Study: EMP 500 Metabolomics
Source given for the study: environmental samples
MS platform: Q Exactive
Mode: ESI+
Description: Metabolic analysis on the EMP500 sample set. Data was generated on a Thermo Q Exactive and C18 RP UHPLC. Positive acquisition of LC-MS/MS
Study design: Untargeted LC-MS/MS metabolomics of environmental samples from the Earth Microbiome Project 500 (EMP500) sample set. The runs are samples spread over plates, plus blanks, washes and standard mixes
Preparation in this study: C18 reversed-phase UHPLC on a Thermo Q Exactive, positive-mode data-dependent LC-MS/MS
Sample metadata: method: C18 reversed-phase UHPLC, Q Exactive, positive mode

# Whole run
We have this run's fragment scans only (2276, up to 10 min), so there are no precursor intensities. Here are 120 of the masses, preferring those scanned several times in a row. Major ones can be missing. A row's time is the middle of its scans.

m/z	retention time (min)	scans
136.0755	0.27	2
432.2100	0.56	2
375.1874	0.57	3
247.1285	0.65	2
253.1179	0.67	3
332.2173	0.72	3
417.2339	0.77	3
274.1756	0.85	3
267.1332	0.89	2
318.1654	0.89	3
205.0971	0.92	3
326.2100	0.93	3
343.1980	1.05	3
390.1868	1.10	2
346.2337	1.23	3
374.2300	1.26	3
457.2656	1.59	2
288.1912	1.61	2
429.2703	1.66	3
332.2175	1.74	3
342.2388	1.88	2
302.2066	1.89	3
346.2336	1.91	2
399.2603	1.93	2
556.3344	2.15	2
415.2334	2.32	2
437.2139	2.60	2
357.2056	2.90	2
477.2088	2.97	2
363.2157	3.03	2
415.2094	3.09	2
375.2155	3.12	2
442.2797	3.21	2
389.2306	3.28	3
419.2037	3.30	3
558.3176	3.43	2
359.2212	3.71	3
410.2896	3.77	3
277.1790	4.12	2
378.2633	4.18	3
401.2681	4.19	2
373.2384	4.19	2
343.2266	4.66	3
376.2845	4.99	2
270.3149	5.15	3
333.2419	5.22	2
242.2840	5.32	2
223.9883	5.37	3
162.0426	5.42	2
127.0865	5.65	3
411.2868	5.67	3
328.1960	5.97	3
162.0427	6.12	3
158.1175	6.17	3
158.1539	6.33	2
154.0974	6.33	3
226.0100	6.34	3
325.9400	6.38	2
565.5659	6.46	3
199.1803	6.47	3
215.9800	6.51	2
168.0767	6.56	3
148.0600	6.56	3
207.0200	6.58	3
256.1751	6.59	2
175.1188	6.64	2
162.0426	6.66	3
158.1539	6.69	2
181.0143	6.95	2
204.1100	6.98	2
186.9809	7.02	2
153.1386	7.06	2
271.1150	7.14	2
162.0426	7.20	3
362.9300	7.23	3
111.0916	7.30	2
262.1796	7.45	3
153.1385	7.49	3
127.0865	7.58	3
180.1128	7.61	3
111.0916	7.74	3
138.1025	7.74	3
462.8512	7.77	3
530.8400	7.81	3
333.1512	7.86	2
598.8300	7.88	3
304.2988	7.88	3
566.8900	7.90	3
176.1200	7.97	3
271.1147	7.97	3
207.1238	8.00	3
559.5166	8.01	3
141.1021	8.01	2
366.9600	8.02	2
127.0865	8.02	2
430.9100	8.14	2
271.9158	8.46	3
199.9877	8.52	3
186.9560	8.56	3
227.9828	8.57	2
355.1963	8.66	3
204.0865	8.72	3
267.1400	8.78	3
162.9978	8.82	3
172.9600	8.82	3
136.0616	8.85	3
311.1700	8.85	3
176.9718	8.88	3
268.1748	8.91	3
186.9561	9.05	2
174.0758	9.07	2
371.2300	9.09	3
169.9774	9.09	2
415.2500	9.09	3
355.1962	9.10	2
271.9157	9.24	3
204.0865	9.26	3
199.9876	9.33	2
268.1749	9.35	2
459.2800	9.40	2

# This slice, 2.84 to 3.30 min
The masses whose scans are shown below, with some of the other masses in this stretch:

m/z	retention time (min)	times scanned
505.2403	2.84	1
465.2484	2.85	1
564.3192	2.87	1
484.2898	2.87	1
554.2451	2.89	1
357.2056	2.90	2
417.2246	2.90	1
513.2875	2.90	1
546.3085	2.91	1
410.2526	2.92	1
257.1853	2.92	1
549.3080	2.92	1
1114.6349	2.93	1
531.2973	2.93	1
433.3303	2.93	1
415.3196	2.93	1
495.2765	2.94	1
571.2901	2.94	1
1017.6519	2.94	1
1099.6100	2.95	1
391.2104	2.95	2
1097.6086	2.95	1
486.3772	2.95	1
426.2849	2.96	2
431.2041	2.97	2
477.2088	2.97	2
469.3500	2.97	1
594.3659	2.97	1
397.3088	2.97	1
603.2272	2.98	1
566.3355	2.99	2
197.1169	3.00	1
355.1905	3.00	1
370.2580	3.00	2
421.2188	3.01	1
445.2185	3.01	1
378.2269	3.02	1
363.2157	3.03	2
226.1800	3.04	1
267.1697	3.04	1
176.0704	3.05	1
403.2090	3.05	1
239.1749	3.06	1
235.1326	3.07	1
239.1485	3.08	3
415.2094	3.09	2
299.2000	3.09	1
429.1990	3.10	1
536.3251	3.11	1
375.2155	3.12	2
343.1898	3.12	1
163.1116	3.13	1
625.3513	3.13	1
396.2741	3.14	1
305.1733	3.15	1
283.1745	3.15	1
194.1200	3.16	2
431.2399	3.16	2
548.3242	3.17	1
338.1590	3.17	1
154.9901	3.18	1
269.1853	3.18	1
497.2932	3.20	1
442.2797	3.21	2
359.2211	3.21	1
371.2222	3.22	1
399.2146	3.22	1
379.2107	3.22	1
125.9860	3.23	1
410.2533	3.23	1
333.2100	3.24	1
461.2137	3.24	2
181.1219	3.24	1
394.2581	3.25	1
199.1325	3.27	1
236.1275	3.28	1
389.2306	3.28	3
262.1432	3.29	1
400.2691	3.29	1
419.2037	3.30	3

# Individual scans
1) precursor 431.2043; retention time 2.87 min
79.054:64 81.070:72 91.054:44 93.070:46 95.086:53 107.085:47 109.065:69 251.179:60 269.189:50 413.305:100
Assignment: Fragments with one fitting formula: 109.065 C7H9O+, 107.085 C8H11+, 95.086 C7H11+, 93.070 C7H9+, 91.054 C7H7+, 81.070 C6H9+, 79.054 C6H7+. Commonly read as 91.054 (benzyl or tropylium), though other structures fit. No formula scored well. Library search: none.

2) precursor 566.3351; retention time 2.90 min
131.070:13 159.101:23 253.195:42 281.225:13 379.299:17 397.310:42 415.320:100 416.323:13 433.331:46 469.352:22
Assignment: The ion is C27H52NO9S+.

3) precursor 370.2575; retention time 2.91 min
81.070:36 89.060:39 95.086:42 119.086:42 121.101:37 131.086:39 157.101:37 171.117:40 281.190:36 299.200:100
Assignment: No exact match. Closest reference: dinoprost, CCCCCC(O)C=CC1C(O)CC(O)C1CC=CCCCC(=O)O ([M+NH4]+ 372.2744), shifted by -2.0157 (-H2). Likely C20H32O5, observed as [M+NH4]+. The scaffold is a hypothesis.
Peaks: 299.200 C20H27O2+ | 281.190 C20H25O+ | 171.117 C13H15+ | 157.101 C12H13+ | 131.086 C10H11+ | 121.101 C9H13+ | 119.086 C9H11+ | 95.086 C7H11+ | 81.070 C6H9+

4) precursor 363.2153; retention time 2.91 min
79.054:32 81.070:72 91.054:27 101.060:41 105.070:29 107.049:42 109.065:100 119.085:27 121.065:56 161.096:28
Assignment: C21H31O5+; most likely C21H30O5 as [M+H]+. No structure assigned.
Peaks: 161.096 C11H13O+ | 121.065 C8H9O+ | 119.085 C9H11+ | 109.065 C7H9O+ | 107.049 C7H7O+ | 105.070 C8H9+ | 101.060 C5H9O2+ | 91.054 C7H7+ | 81.070 C6H9+ | 79.054 C6H7+

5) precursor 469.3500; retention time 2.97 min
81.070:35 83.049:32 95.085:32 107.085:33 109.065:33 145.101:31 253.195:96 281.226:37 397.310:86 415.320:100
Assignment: The ion is C27H49O6+. Class: Steroids and steroid derivatives.
Peaks: 415.320 C27H43O3+ | 397.310 C27H41O2+ | 253.195 C19H25+ | 145.101 C11H13+ | 109.065 C7H9O+ | 107.085 C8H11+ | 95.085 C7H11+ | 83.049 C5H7O+ | 81.070 C6H9+

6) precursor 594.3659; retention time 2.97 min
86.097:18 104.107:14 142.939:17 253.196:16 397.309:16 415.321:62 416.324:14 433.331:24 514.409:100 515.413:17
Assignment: Losses from the precursor: SO3 to 514.409. Fragments with one fitting formula: 104.107 C5H14NO+, 86.097 C5H12N+. Tentative formulas, best first: C29H56NO9S+ 0.16. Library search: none.

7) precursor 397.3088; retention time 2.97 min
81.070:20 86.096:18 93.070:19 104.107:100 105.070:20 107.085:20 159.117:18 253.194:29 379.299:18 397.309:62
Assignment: Losses from the precursor: H2O to 379.299. Fragments with one fitting formula: 159.117 C12H15+, 107.085 C8H11+, 105.070 C8H9+, 104.107 C5H14NO+, 93.070 C7H9+, 86.096 C5H12N+, 81.070 C6H9+. Commonly read as 104.107 (choline), though other structures fit. No formula scored well. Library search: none.

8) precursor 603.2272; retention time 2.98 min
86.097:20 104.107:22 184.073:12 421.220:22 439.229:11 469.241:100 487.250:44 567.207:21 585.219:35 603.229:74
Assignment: Losses from the precursor: H2O to 585.219, 2 H2O to 567.207. Fragments with one fitting formula: 104.107 C5H14NO+, 86.097 C5H12N+. Commonly read as 104.107 (choline), though other structures fit. No formula scored well. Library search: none.

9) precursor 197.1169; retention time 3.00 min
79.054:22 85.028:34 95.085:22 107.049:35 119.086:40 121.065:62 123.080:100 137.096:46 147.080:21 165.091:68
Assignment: The ion is C11H17O3+.
Peaks: 165.091 C10H13O2+ | 147.080 C10H11O+ | 137.096 C9H13O+ | 123.080 C8H11O+ | 121.065 C8H9O+ | 119.086 C9H11+ | 107.049 C7H7O+ | 95.085 C7H11+ | 85.028 C4H5O2+ | 79.054 C6H7+

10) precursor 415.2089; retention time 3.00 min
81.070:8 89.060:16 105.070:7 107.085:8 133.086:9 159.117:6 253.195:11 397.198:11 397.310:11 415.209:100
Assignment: Ion formula probably C22H32NaO6+.
Peaks: 415.209 C22H32NaO6+ precursor | 397.198 C22H30NaO5+ | 253.195 C19H25+ | 159.117 C12H15+ | 107.085 C8H11+ | 105.070 C8H9+ | 81.070 C6H9+

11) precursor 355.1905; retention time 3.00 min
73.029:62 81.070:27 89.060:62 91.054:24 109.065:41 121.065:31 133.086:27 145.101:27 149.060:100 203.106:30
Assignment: C22H27O4+; most likely C22H26O4 as [M+H]+. No structure assigned.
Peaks: 203.106 C13H15O2+ | 149.060 C9H9O2+ | 145.101 C11H13+ | 121.065 C8H9O+ | 109.065 C7H9O+ | 91.054 C7H7+ | 81.070 C6H9+ | 73.029 C3H5O2+

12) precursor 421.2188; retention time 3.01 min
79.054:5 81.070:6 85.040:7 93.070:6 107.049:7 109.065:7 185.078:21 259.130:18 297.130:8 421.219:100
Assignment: Ion formula probably C21H34NaO7+.
Peaks: 421.219 C21H34NaO7+ precursor | 297.130 C13H22NaO6+ | 259.130 C14H20NaO3+ | 185.078 C7H14NaO4+ | 109.065 C7H9O+ | 107.049 C7H7O+ | 93.070 C7H9+ | 81.070 C6H9+ | 79.054 C6H7+

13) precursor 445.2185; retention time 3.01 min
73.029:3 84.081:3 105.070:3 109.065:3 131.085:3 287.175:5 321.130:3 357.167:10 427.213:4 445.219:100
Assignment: Fragments with one fitting formula: 131.085 C10H11+, 109.065 C7H9O+, 105.070 C8H9+, 84.081 C5H10N+, 73.029 C3H5O2+. Commonly read as 84.081 (lysine or pipecolate immonium), though other structures fit. No formula scored well. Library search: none.

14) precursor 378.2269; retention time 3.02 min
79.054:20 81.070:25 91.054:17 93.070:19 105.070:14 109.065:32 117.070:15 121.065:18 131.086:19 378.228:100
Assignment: Ion formula probably C21H32NO5+.
Peaks: 378.228 C21H32NO5+ precursor | 131.086 C10H11+ | 121.065 C8H9O+ | 117.070 C9H9+ | 109.065 C7H9O+ | 105.070 C8H9+ | 93.070 C7H9+ | 91.054 C7H7+ | 81.070 C6H9+ | 79.054 C6H7+

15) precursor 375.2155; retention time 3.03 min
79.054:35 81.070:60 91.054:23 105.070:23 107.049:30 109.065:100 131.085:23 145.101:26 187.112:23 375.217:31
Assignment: The ion is C22H31O5+.
Peaks: 375.217 C22H31O5+ precursor | 187.112 C13H15O+ | 145.101 C11H13+ | 131.085 C10H11+ | 109.065 C7H9O+ | 107.049 C7H7O+ | 105.070 C8H9+ | 91.054 C7H7+ | 81.070 C6H9+ | 79.054 C6H7+

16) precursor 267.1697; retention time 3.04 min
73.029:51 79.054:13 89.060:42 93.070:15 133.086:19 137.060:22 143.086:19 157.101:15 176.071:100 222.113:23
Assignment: Ion formula probably C14H23N2O3+. The call may need more than this one scan.
Peaks: 222.113 C12H16NO3+ | 157.101 C12H13+ | 143.086 C11H11+ | 137.060 C8H9O2+ | 93.070 C7H9+ | 79.054 C6H7+ | 73.029 C3H5O2+

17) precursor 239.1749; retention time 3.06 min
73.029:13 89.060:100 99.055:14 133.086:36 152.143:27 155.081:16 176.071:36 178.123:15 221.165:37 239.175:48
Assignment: Ion formula probably C13H23N2O2+.
Peaks: 239.175 C13H23N2O2+ precursor | 221.165 C13H21N2O+ | 178.123 C11H16NO+ | 155.081 C7H11N2O2+ | 152.143 C10H18N+ | 99.055 C4H7N2O+ | 73.029 C3H5O2+

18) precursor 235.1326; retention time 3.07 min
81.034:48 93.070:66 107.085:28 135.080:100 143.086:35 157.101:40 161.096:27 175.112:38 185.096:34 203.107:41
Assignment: The ion is C14H19O3+.
Peaks: 203.107 C13H15O2+ | 185.096 C13H13O+ | 175.112 C12H15O+ | 161.096 C11H13O+ | 157.101 C12H13+ | 143.086 C11H11+ | 135.080 C9H11O+ | 107.085 C8H11+ | 93.070 C7H9+ | 81.034 C5H5O+

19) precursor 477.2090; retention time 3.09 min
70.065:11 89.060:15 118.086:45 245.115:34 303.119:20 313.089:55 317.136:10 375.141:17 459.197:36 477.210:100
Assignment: Fragments with one fitting formula: 118.086 C5H12NO2+, 89.060 C4H9O2+, 70.065 C4H8N+. Commonly read as 89.060 (polyethylene glycol unit), 70.065 (proline immonium), though other structures fit. No formula scored well. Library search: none.

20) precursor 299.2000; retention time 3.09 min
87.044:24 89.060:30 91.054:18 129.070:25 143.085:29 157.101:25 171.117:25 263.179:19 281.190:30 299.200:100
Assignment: The ion is C20H27O2+.
Peaks: 299.200 C20H27O2+ precursor | 281.190 C20H25O+ | 263.179 C20H23+ | 171.117 C13H15+ | 157.101 C12H13+ | 143.085 C11H11+ | 129.070 C10H9+ | 91.054 C7H7+ | 87.044 C4H7O2+

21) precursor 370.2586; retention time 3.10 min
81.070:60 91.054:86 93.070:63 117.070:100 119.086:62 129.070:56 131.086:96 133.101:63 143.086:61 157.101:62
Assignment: The ion is C20H36NO5+.
Peaks: 157.101 C12H13+ | 143.086 C11H11+ | 133.101 C10H13+ | 131.086 C10H11+ | 129.070 C10H9+ | 119.086 C9H11+ | 117.070 C9H9+ | 93.070 C7H9+ | 91.054 C7H7+ | 81.070 C6H9+

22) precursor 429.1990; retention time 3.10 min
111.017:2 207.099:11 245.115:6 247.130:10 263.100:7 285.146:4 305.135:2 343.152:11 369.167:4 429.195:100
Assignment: Tentative formulas, best first: C21H30N2NaO6+ 0.16. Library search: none.

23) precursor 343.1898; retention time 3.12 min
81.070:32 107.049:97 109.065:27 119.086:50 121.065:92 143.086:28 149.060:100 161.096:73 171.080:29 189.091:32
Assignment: C21H27O4+; most likely C21H26O4 as [M+H]+. No structure assigned.
Peaks: 189.091 C12H13O2+ | 171.080 C12H11O+ | 161.096 C11H13O+ | 149.060 C9H9O2+ | 143.086 C11H11+ | 121.065 C8H9O+ | 119.086 C9H11+ | 109.065 C7H9O+ | 107.049 C7H7O+ | 81.070 C6H9+

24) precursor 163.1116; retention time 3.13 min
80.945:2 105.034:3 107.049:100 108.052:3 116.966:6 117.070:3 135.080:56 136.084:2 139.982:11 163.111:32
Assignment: The ion is C11H15O+.
Structure candidates for C11H16O2 [M+H-H2O]+, most likely first: 1-(4-ethoxyphenyl)propan-1-ol, CCOc1ccc(C(O)CC)cc1, p=0.18 | not listed, p=0.82
Peaks: 163.111 C11H15O+ precursor | 135.080 C9H11O+ | 107.049 C7H7O+

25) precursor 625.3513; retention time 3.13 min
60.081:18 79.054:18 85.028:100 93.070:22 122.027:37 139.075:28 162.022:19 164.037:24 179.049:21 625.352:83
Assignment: Ion formula probably C40H49O6+. This ion alone may not settle the call.
Peaks: 625.352 C40H49O6+ precursor | 179.049 C13H7O+ | 139.075 C8H11O2+ | 93.070 C7H9+ | 85.028 C4H5O2+ | 79.054 C6H7+

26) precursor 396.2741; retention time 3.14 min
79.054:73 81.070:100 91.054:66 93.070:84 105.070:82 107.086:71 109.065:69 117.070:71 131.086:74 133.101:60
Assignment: The ion is C22H38NO5+.
Peaks: 133.101 C10H13+ | 131.086 C10H11+ | 117.070 C9H9+ | 109.065 C7H9O+ | 107.086 C8H11+ | 105.070 C8H9+ | 93.070 C7H9+ | 91.054 C7H7+ | 81.070 C6H9+ | 79.054 C6H7+

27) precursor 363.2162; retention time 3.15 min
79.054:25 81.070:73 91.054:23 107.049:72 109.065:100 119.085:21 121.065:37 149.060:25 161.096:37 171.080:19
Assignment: C21H31O5+; most likely C21H30O5 as [M+H]+. No structure assigned.
Peaks: 171.080 C12H11O+ | 161.096 C11H13O+ | 149.060 C9H9O2+ | 121.065 C8H9O+ | 119.085 C9H11+ | 109.065 C7H9O+ | 107.049 C7H7O+ | 91.054 C7H7+ | 81.070 C6H9+ | 79.054 C6H7+

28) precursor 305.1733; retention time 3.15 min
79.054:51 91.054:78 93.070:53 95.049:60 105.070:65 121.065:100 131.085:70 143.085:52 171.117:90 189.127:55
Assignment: The ion is C18H25O4+.
Peaks: 189.127 C13H17O+ | 171.117 C13H15+ | 143.085 C11H11+ | 131.085 C10H11+ | 121.065 C8H9O+ | 105.070 C8H9+ | 95.049 C6H7O+ | 93.070 C7H9+ | 91.054 C7H7+ | 79.054 C6H7+

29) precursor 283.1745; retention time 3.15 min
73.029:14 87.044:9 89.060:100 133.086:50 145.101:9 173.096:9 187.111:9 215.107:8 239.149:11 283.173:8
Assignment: Level 3: C12H26O7 | [M+H]+ | Hexaethylene glycol or isomer | OCCOCCOCCOCCOCCOCCO.
Peaks: 283.173 C12H27O7+ precursor | 239.149 C10H23O6+ | 133.086 C6H13O3+ | 89.060 C4H9O2+ | 87.044 C4H7O2+

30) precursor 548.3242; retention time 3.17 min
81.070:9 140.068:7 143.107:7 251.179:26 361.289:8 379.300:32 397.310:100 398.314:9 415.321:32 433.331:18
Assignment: C27H50NO8S+; most likely C27H46O8S as [M+NH4]+. No structure assigned.

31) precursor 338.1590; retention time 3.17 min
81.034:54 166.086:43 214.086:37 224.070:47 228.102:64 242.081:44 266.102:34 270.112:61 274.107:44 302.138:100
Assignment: C17H24NO6+; most likely C17H23NO6 as [M+H]+. No structure assigned.
Peaks: 302.138 C17H20NO4+ | 274.107 C15H16NO4+ | 270.112 C16H16NO3+ | 266.102 C13H16NO5+ | 242.081 C14H12NO3+ | 228.102 C14H14NO2+ | 224.070 C14H10NO2+ | 166.086 C9H12NO2+ | 81.034 C5H5O+

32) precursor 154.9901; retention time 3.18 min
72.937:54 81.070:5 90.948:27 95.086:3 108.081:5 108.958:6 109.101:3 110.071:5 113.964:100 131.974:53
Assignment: Likely inorganic or metal-containing ion.

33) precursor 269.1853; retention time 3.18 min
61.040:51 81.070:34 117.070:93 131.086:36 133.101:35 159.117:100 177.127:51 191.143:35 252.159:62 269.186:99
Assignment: Ion formula probably C14H25N2O3+.
Peaks: 269.186 C14H25N2O3+ precursor | 252.159 C14H22NO3+ | 191.143 C13H19O+ | 177.127 C12H17O+ | 159.117 C12H15+ | 133.101 C10H13+ | 131.086 C10H11+ | 117.070 C9H9+ | 81.070 C6H9+

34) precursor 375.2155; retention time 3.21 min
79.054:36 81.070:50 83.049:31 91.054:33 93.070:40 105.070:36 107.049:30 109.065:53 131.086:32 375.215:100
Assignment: The ion is C22H31O5+.
Peaks: 375.215 C22H31O5+ precursor | 131.086 C10H11+ | 109.065 C7H9O+ | 107.049 C7H7O+ | 105.070 C8H9+ | 93.070 C7H9+ | 91.054 C7H7+ | 83.049 C5H7O+ | 81.070 C6H9+ | 79.054 C6H7+

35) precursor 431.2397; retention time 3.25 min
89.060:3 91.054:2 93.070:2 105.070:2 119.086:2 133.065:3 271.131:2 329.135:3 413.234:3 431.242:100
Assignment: Fragments with one fitting formula: 119.086 C9H11+, 105.070 C8H9+, 93.070 C7H9+, 91.054 C7H7+, 89.060 C4H9O2+. Commonly read as 91.054 (benzyl or tropylium), 89.060 (polyethylene glycol unit), though other structures fit. No formula scored well. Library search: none.

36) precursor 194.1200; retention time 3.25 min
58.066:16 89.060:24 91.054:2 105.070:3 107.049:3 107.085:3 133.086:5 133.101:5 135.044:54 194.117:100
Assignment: C11H16NO2+; most likely C11H15NO2 as [M+H]+. No structure assigned.
Structure candidates for C11H15NO2 [M+H]+, most likely first: Butyl 4-aminobenzoate, CCCCOC(=O)c1ccc(N)cc1, p=0.20 | pentyl pyridine-4-carboxylate, CCCCCOC(=O)c1ccncc1, p=0.04 | not listed, p=0.76
Peaks: 194.117 C11H16NO2+ precursor | 135.044 C8H7O2+ | 133.101 C10H13+ | 107.085 C8H11+ | 107.049 C7H7O+ | 105.070 C8H9+ | 91.054 C7H7+ | 58.066 C3H8N+

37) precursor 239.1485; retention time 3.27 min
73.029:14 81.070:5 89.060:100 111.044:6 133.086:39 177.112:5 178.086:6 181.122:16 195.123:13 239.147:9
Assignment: [M+H]+ of C10H22O6: pentaethylene glycol, OCCOCCOCCOCCOCCO.
Structure candidates for C10H22O6 [M+H]+, most likely first: pentaethylene glycol, OCCOCCOCCOCCOCCO, p=0.93 | not listed, p=0.07
Peaks: 239.147 C10H23O6+ precursor | 195.123 C8H19O5+ | 177.112 C8H17O4+ from *CCOCCOCCOCCO | 133.086 C6H13O3+ from *CCOCCOCCO | 111.044 C6H7O2+ | 89.060 C4H9O2+ from *CCOCCO | 81.070 C6H9+ | 73.029 C3H5O2+

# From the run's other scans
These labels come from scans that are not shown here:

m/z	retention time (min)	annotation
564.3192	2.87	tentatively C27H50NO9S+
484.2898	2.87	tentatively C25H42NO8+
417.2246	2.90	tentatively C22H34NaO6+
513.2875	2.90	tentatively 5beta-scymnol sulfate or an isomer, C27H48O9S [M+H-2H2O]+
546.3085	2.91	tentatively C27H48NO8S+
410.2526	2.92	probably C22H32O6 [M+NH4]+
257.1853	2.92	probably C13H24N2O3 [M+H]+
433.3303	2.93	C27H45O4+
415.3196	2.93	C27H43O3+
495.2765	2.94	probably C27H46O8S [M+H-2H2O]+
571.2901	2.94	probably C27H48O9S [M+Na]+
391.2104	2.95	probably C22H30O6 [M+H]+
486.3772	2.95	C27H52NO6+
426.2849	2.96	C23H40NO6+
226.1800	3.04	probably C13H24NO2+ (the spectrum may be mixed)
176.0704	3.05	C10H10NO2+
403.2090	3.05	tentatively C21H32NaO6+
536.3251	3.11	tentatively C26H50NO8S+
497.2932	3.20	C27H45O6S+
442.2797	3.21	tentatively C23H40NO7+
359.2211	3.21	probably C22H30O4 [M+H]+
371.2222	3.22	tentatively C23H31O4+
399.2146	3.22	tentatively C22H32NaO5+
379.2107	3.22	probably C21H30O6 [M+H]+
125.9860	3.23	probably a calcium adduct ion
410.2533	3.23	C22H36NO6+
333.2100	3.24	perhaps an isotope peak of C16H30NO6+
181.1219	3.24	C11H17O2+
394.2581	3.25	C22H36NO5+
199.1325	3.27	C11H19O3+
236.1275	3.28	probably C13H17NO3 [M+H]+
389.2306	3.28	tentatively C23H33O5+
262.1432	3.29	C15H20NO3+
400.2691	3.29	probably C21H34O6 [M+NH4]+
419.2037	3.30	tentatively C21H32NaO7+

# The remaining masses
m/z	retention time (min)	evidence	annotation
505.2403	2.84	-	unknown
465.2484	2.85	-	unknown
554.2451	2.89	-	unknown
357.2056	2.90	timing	probably [M+H-2H2O]+ of the molecule that gives 410.2526 (C22H32O6)
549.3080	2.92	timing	probably [M+H]+ of the molecule that gives 513.2875 (tentatively 5beta-scymnol sulfate or an isomer)
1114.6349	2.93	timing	probably [2M+NH4]+ of the molecule that gives 513.2875 (tentatively 5beta-scymnol sulfate or an isomer)
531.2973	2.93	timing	probably [M+H-H2O]+ of the molecule that gives 513.2875 (tentatively 5beta-scymnol sulfate or an isomer)
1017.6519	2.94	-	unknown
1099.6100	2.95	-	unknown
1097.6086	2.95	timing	probably [2M+H]+ of the molecule that gives 513.2875 (tentatively 5beta-scymnol sulfate or an isomer)
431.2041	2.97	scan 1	unknown
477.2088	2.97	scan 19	unknown
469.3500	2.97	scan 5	C27H49O6+
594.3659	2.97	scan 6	unknown
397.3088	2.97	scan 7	unknown
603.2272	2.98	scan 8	unknown
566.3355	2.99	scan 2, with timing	probably [M+NH4]+ of the molecule that gives 571.2901 (C27H48O9S)
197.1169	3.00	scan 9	C11H17O3+
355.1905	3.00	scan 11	probably C22H26O4 [M+H]+
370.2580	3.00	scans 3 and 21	probably C20H32O5 [M+NH4]+
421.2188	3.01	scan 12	tentatively C21H34NaO7+
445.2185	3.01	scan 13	unknown
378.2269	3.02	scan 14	tentatively C21H32NO5+
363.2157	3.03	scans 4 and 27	probably C21H30O5 [M+H]+
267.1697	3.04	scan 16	tentatively C14H23N2O3+
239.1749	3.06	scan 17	tentatively C13H23N2O2+
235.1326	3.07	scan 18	C14H19O3+
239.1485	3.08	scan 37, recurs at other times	pentaethylene glycol, C10H22O6 [M+H]+, usually a lab contaminant (perhaps background, or a peak's tail)
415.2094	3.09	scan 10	tentatively C22H32NaO6+
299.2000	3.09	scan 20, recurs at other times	C20H27O2+ (perhaps background, or a peak's tail)
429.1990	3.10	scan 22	unknown
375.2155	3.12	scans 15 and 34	C22H31O5+
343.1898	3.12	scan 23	probably C21H26O4 [M+H]+
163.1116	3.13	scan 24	C11H15O+
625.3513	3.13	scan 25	tentatively C40H49O6+
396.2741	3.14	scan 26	C22H38NO5+
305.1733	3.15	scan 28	C18H25O4+
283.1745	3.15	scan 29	tentatively Hexaethylene glycol or an isomer, C12H26O7 [M+H]+, usually a lab contaminant
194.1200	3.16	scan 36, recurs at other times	probably C11H15NO2 [M+H]+ (perhaps background, or a peak's tail)
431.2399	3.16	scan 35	unknown
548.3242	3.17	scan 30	probably C27H46O8S [M+NH4]+
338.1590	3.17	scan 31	probably C17H23NO6 [M+H]+
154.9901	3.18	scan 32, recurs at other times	probably an inorganic or metal-containing ion (perhaps background, or a peak's tail)
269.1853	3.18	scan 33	tentatively C14H25N2O3+
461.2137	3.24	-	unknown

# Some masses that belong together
- At 2.90 min, 5 masses probably come from one molecule, tentatively 5beta-scymnol sulfate or an isomer (C27H48O9S): 513.2875 [M+H-2H2O]+, 549.3080 [M+H]+, 531.2973 [M+H-H2O]+, 1097.6086 [2M+H]+ and 1114.6349 [2M+NH4]+.
- At 2.92 min, 2 masses probably come from one molecule, C22H32O6: 410.2526 [M+NH4]+ and 357.2056 [M+H-2H2O]+.
- At 2.94 min, 2 masses probably come from one molecule, C27H48O9S: 571.2901 [M+Na]+ and 566.3355 [M+NH4]+.